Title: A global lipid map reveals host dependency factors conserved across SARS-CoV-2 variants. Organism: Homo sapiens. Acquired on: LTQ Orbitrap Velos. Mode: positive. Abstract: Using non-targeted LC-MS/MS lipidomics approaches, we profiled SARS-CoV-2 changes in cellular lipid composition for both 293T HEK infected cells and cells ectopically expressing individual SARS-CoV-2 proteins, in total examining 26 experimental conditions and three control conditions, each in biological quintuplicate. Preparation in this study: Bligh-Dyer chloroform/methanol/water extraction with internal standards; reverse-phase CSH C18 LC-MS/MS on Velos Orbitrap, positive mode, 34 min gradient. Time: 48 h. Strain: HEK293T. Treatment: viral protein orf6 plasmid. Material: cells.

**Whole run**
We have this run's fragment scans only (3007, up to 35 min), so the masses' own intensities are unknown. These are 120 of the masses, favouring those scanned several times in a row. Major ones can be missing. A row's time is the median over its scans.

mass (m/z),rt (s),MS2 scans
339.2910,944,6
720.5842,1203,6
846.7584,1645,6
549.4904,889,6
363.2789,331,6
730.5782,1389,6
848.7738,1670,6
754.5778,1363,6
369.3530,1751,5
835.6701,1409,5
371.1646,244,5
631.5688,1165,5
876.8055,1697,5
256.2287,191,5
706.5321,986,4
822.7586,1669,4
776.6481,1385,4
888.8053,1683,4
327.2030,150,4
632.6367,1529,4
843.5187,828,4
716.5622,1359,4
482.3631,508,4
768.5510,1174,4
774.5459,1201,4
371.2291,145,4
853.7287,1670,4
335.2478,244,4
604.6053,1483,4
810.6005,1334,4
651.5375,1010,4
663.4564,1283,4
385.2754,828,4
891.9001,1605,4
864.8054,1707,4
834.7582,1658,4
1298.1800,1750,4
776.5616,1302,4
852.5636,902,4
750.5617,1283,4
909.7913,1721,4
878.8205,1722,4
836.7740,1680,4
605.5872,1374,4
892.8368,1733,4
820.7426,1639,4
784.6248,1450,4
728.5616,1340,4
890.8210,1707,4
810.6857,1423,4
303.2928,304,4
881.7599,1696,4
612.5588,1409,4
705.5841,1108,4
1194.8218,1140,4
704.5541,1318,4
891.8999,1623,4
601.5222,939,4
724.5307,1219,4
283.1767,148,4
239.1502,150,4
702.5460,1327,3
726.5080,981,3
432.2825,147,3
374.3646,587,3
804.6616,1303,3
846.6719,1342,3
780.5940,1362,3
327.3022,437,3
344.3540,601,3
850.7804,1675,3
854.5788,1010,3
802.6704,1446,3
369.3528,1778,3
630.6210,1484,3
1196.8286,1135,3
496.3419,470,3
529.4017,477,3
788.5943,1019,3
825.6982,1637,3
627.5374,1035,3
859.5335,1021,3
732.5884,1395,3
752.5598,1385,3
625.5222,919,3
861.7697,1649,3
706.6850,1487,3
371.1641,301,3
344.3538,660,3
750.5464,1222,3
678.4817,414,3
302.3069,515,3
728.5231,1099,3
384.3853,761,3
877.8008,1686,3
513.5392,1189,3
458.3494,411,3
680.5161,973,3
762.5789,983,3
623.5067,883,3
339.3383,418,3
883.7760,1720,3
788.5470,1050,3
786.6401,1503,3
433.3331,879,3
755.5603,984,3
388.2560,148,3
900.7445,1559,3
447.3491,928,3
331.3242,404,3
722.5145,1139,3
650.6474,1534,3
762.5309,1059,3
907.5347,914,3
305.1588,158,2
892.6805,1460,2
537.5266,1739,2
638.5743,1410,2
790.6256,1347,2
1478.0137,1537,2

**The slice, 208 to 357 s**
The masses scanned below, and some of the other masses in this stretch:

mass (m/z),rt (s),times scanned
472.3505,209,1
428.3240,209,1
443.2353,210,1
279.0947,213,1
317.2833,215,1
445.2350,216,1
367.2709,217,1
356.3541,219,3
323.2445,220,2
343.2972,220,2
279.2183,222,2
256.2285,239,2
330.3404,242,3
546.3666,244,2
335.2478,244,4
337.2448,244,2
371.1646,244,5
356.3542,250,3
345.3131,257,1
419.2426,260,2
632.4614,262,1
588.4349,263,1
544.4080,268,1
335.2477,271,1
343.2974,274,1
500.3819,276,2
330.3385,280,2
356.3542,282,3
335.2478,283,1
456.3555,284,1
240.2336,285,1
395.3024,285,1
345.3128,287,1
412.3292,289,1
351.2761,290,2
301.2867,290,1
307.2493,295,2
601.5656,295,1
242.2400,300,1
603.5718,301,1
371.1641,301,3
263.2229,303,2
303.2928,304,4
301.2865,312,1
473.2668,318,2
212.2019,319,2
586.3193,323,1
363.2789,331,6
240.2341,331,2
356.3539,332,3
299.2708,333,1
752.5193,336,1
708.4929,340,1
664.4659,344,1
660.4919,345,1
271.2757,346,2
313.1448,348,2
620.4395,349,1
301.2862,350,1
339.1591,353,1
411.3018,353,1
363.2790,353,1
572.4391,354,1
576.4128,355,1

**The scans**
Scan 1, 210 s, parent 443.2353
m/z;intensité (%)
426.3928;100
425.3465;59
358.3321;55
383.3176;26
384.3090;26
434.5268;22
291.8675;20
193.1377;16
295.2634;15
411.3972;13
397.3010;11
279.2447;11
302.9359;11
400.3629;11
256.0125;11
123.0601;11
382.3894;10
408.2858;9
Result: Best ion formula, uncertain: C28H31N2O3+. A better scan would help confirm this. Some main peaks are unassigned, so the spectrum may be mixed.

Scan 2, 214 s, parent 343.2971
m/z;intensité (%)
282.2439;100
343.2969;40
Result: Best ion formula, uncertain: C19H39N2O3+. Confidence 0.81.

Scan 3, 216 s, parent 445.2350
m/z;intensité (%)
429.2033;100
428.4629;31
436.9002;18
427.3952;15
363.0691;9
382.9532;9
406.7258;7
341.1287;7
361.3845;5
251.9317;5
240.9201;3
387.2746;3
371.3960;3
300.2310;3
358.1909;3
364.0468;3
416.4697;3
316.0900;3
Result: Best ion formula, uncertain: C24H33N2O6+. Confidence 0.59.

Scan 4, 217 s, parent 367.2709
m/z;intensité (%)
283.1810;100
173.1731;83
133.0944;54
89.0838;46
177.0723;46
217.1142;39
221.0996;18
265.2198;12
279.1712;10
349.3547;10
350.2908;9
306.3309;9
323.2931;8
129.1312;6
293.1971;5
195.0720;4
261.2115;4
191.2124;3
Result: Ion formula C18H39O7+; adduct and structure open. A better scan would help confirm this. Some main peaks are unassigned, so the spectrum may be mixed.

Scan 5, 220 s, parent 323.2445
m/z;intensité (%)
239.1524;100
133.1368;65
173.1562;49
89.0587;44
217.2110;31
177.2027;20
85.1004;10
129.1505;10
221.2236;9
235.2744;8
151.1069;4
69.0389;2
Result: Ion formula C16H35O6+; adduct and structure open. A better scan would help confirm this. Some main peaks are unassigned, so the spectrum may be mixed.

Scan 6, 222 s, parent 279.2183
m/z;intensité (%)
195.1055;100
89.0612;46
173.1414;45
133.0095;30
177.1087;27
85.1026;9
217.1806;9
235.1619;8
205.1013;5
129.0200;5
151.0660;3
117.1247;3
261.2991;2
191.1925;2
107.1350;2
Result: Ion formula C14H31O5+; adduct and structure open. A better scan would help confirm this. Some main peaks are unassigned, so the spectrum may be mixed.

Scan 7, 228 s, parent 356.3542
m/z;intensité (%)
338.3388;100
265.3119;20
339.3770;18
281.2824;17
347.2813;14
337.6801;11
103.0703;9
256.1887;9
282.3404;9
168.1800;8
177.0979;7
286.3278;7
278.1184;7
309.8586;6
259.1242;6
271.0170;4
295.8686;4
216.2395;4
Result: Best ion formula, uncertain: C22H46NO2+. A better scan would help confirm this.

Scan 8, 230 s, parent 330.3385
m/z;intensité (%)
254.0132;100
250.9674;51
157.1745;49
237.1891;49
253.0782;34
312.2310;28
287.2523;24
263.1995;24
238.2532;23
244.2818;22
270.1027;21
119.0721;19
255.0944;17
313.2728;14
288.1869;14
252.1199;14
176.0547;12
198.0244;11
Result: Ion formula C20H44NO2+; adduct and structure open. A better scan would help confirm this. Some main peaks are unassigned, so the spectrum may be mixed.

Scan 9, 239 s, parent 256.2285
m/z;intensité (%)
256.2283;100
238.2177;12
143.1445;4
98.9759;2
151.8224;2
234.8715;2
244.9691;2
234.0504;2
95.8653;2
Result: Neutral losses: H2O to 238.2177. Best ion formula, uncertain: C15H30NO2+. A better scan would help confirm this. Confidence 0.83.

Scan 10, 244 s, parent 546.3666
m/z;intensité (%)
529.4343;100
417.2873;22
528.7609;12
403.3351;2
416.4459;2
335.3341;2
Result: Ion formula C28H52NO9+; adduct and structure open. A better scan would help confirm this. Some main peaks are unassigned, so the spectrum may be mixed.

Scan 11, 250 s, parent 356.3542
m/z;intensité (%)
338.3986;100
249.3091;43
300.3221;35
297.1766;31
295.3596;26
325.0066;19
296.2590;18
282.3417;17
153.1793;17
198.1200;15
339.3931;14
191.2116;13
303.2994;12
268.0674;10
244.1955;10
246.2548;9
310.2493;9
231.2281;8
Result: Ion formula C22H46NO2+; adduct and structure open. A better scan would help confirm this. Some main peaks are unassigned, so the spectrum may be mixed.

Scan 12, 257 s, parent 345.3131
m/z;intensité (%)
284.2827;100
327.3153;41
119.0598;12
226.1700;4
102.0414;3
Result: Best ion formula, uncertain: C19H41N2O3+. A better scan would help confirm this. Confidence 0.66.

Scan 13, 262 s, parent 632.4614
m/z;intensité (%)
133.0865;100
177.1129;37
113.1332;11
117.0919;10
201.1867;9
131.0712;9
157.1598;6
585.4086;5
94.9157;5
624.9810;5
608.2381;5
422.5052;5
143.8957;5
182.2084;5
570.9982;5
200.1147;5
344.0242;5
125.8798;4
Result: Assigned product ions: 177.1129 C8H17O4+, 133.0865 C6H13O3+. [M+NH4]+ of C30H62O12; best candidate, uncertain: CCCCCCCCOCCOCCOCCOCCOCCOCCOCCOCCOCCOCCOCCO. Confidence 0.64. Likely class: Organooxygen compounds.
Structure candidates for C30H62O12 [M+NH4]+, most likely first:
- CCCCCCCCOCCOCCOCCOCCOCCOCCOCCOCCOCCOCCOCCO (0.64)
- other (0.36)

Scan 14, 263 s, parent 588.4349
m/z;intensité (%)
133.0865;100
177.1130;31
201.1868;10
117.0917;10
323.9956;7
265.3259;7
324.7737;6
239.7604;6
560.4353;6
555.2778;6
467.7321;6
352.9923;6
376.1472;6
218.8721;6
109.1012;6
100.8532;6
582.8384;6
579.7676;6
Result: Fragment formulas: 201.1868 C12H25O2+, 177.1130 C8H17O4+, 133.0865 C6H13O3+. Best ion formula, uncertain: C28H62NO11+. Confidence 0.51.
Structure candidates for C28H58O11 [M+NH4]+, most likely first:
- CCCCCCCCOCCOCCOCCOCCOCCOCCOCCOCCOCCOCCO (0.13)
- other (0.87)

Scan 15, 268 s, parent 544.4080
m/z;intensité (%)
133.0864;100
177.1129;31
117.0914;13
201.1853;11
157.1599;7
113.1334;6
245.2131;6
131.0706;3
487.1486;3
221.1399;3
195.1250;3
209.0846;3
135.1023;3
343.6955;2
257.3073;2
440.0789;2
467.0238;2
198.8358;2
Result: Fragments: 201.1853 C12H25O2+, 177.1129 C8H17O4+, 157.1599 C10H21O+, 133.0864 C6H13O3+, 117.0914 C6H13O2+, 113.1334 C8H17+. [M+NH4]+ of C26H54O10; best candidate, uncertain: CCCCCCCCOCCOCCOCCOCCOCCOCCOCCOCCOCCO. Confidence 0.54. Likely class: Organooxygen compounds.
Structure candidates for C26H54O10 [M+NH4]+, most likely first:
- CCCCCCCCOCCOCCOCCOCCOCCOCCOCCOCCOCCO (0.54)
- CCCCC(CC)COCCOCCOCCOCCOCCOCCOCCOCCOCCO (0.06)
- other (0.40)

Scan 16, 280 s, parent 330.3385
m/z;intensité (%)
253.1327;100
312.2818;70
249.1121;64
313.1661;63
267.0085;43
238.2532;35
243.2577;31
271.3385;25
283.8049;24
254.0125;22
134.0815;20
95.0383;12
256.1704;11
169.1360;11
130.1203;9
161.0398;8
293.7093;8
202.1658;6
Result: Best ion formula, uncertain: C20H44NO2+. A better scan would help confirm this. Some main peaks are unassigned, so the spectrum may be mixed.

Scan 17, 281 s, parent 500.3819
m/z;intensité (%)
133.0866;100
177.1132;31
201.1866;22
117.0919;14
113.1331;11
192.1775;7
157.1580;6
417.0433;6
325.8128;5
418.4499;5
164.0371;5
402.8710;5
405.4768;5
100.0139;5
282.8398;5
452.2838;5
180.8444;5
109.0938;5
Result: Likely formula C24H50O9 ([M+NH4]+, ion C24H54NO9+). Confidence 0.92. Likely class: Organooxygen compounds. A better scan would help confirm this.
Structure candidates for C24H50O9 [M+NH4]+, most likely first:
- CCCCCCCCOCCOCCOCCOCCOCCOCCOCCOCCO (0.42)
- CCCCC(CC)COCCOCCOCCOCCOCCOCCOCCOCCO (0.08)
- other (0.50)

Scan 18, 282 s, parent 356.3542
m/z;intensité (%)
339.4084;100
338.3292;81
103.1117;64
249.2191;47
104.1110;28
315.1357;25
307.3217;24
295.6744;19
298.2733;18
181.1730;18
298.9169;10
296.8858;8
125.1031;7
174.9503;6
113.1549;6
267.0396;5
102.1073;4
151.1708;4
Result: Best ion formula, uncertain: C22H46NO2+. Some main peaks are unassigned, so the spectrum may be mixed.

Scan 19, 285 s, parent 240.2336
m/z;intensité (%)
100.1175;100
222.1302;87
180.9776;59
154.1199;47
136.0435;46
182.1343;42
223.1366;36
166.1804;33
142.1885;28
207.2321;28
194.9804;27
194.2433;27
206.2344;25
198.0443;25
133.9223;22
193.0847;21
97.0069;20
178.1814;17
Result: Best ion formula, uncertain: C15H30NO+. A better scan would help confirm this. Some main peaks are unassigned, so the spectrum may be mixed.

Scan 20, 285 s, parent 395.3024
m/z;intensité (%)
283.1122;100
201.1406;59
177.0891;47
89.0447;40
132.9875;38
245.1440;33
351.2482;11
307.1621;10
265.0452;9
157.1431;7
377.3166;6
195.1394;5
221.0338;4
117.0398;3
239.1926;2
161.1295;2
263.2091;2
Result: Best ion formula, uncertain: C20H43O7+. A better scan would help confirm this. Some main peaks are unassigned, so the spectrum may be mixed.

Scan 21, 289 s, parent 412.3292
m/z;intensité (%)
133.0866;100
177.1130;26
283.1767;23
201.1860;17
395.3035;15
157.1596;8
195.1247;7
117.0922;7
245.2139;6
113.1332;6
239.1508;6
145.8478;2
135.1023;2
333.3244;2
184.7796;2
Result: Neutral losses: NH3 to 395.3035. Fragment formulas: 177.1130 C8H17O4+, 133.0866 C6H13O3+. [M+NH4]+ of C20H42O7; best candidate, uncertain: CCCCCCCCOCCOCCOCCOCCOCCOCCO. Confidence 0.54. Likely class: Organooxygen compounds.
Structure candidates for C20H42O7 [M+NH4]+, most likely first:
- CCCCCCCCOCCOCCOCCOCCOCCOCCO (0.54)
- other (0.46)

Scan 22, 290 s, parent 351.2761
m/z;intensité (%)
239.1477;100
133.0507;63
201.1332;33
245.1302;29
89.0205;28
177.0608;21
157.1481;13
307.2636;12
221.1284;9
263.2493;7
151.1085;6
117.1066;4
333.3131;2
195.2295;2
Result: Ion formula C18H39O6+; adduct and structure open. A better scan would help confirm this.

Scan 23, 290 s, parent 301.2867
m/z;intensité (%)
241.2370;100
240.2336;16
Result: Ion formula C17H37N2O2+; adduct and structure open. A better scan would help confirm this. Some main peaks are unassigned, so the spectrum may be mixed.

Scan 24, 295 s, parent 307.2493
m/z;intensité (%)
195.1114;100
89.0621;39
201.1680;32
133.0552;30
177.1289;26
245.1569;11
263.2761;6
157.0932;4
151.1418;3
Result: Ion formula C16H35O5+; adduct and structure open. A better scan would help confirm this. Some main peaks are unassigned, so the spectrum may be mixed.

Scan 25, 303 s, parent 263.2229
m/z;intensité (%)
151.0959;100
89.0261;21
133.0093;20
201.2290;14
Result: Ion formula C14H31O4+; adduct and structure open. A better scan would help confirm this.

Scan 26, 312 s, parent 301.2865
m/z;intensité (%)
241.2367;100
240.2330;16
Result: Best ion formula, uncertain: C17H37N2O2+. Some main peaks are unassigned, so the spectrum may be mixed.

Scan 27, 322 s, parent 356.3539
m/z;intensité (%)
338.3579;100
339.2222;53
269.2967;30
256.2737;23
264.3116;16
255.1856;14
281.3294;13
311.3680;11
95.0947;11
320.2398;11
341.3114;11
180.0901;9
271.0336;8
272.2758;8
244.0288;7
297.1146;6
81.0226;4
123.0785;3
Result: Best ion formula, uncertain: C22H46NO2+. Some main peaks are unassigned, so the spectrum may be mixed.

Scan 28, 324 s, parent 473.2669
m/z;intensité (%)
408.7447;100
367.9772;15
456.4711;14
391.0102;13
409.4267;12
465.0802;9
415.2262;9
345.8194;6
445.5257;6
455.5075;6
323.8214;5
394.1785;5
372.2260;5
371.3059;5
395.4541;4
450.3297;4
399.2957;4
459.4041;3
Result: Best ion formula, uncertain: C26H37N2O6+. A better scan would help confirm this. Some main peaks are unassigned, so the spectrum may be mixed.

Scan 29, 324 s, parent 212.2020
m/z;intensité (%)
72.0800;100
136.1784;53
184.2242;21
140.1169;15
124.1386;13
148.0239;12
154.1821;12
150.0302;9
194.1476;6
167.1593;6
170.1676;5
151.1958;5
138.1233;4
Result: Best ion formula, uncertain: C13H26NO+. A better scan would help confirm this. Some main peaks are unassigned, so the spectrum may be mixed.

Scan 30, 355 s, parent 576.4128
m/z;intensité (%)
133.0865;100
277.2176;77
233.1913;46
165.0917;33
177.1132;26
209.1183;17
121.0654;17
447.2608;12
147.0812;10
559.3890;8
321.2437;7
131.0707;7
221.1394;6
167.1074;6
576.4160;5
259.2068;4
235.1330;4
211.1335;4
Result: Fragment formulas: 277.2176 C18H29O2+, 233.1913 C16H25O+, 209.1183 C12H17O3+, 177.1132 C8H17O4+, 165.0917 C10H13O2+, 133.0865 C6H13O3+. Ion formula C30H58NO9+; adduct and structure open. Confidence 1.00. Likely class: Benzene and substituted derivatives.

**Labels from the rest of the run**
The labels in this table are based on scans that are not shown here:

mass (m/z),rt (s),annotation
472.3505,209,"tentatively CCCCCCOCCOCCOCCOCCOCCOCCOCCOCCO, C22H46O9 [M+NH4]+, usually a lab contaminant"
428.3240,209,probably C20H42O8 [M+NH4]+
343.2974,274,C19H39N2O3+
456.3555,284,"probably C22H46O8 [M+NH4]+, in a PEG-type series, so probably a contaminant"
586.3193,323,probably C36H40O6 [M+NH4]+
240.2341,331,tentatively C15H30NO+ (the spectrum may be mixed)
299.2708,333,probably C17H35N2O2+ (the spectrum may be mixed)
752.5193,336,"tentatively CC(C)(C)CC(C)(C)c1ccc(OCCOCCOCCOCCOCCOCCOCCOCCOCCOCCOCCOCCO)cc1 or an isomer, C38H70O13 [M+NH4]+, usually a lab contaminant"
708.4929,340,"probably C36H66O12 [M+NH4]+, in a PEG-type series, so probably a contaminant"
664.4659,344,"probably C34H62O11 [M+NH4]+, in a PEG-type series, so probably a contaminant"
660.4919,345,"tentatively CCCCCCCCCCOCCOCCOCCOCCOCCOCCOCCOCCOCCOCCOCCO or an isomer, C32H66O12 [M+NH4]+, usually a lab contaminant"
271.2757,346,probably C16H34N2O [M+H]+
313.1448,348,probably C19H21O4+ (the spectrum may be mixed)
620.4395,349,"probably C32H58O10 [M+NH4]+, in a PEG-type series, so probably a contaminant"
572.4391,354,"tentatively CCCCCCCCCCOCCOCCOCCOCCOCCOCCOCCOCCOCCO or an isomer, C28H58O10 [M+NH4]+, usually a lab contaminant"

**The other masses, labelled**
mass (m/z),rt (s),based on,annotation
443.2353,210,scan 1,tentatively C28H31N2O3+ (the spectrum may be mixed)
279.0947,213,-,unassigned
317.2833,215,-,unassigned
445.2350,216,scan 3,tentatively C24H33N2O6+
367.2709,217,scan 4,probably C18H39O7+ (the spectrum may be mixed)
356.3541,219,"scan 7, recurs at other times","tentatively C22H46NO2+ (perhaps background, or a peak's tail)"
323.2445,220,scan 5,probably C16H35O6+ (the spectrum may be mixed)
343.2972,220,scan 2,tentatively C19H39N2O3+
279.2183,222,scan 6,probably C14H31O5+ (the spectrum may be mixed)
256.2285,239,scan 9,tentatively C15H30NO2+
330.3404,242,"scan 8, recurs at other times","probably C20H44NO2+ (the spectrum may be mixed) (perhaps background, or a peak's tail)"
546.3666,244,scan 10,probably C28H52NO9+ (the spectrum may be mixed)
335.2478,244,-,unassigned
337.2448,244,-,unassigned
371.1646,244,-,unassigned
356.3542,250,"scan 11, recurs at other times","probably C22H46NO2+ (the spectrum may be mixed) (perhaps background, or a peak's tail)"
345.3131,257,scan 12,tentatively C19H41N2O3+
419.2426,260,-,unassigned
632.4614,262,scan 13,"tentatively CCCCCCCCOCCOCCOCCOCCOCCOCCOCCOCCOCCOCCOCCO, C30H62O12 [M+NH4]+, usually a lab contaminant"
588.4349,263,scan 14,"tentatively C28H62NO11+, in a PEG-type series, so probably a contaminant"
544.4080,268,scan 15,"tentatively CCCCCCCCOCCOCCOCCOCCOCCOCCOCCOCCOCCO, C26H54O10 [M+NH4]+, usually a lab contaminant"
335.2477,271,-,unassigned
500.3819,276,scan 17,"probably C24H50O9 [M+NH4]+, in a PEG-type series, so probably a contaminant"
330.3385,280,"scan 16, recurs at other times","tentatively C20H44NO2+ (the spectrum may be mixed) (perhaps background, or a peak's tail)"
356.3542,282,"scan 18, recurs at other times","tentatively C22H46NO2+ (the spectrum may be mixed) (perhaps background, or a peak's tail)"
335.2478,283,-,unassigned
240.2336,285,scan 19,tentatively C15H30NO+ (the spectrum may be mixed)
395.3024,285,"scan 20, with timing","probably [M+H]+ of the molecule that gives 412.3292 (tentatively CCCCCCCCOCCOCCOCCOCCOCCOCCO), usually a lab contaminant"
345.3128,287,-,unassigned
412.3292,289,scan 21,"tentatively CCCCCCCCOCCOCCOCCOCCOCCOCCO, C20H42O7 [M+NH4]+, usually a lab contaminant"
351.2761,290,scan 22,probably C18H39O6+
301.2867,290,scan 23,probably C17H37N2O2+ (the spectrum may be mixed)
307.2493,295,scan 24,probably C16H35O5+ (the spectrum may be mixed)
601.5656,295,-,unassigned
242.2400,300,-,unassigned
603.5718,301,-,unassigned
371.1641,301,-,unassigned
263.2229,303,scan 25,probably C14H31O4+
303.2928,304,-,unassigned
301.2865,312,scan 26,tentatively C17H37N2O2+ (the spectrum may be mixed)
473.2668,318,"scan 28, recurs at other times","tentatively C26H37N2O6+ (the spectrum may be mixed) (perhaps background, or a peak's tail)"
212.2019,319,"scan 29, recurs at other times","tentatively C13H26NO+ (the spectrum may be mixed) (perhaps background, or a peak's tail)"
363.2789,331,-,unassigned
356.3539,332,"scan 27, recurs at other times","tentatively C22H46NO2+ (the spectrum may be mixed) (perhaps background, or a peak's tail)"
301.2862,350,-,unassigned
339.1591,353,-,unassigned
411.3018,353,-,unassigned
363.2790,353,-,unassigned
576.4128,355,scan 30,"C30H58NO9+, in a PEG-type series, so probably a contaminant"

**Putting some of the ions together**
- At 289 s, 2 masses probably come from one molecule, tentatively CCCCCCCCOCCOCCOCCOCCOCCOCCO (C20H42O7), usually a lab contaminant: 412.3292 [M+NH4]+ and 395.3024 [M+H]+.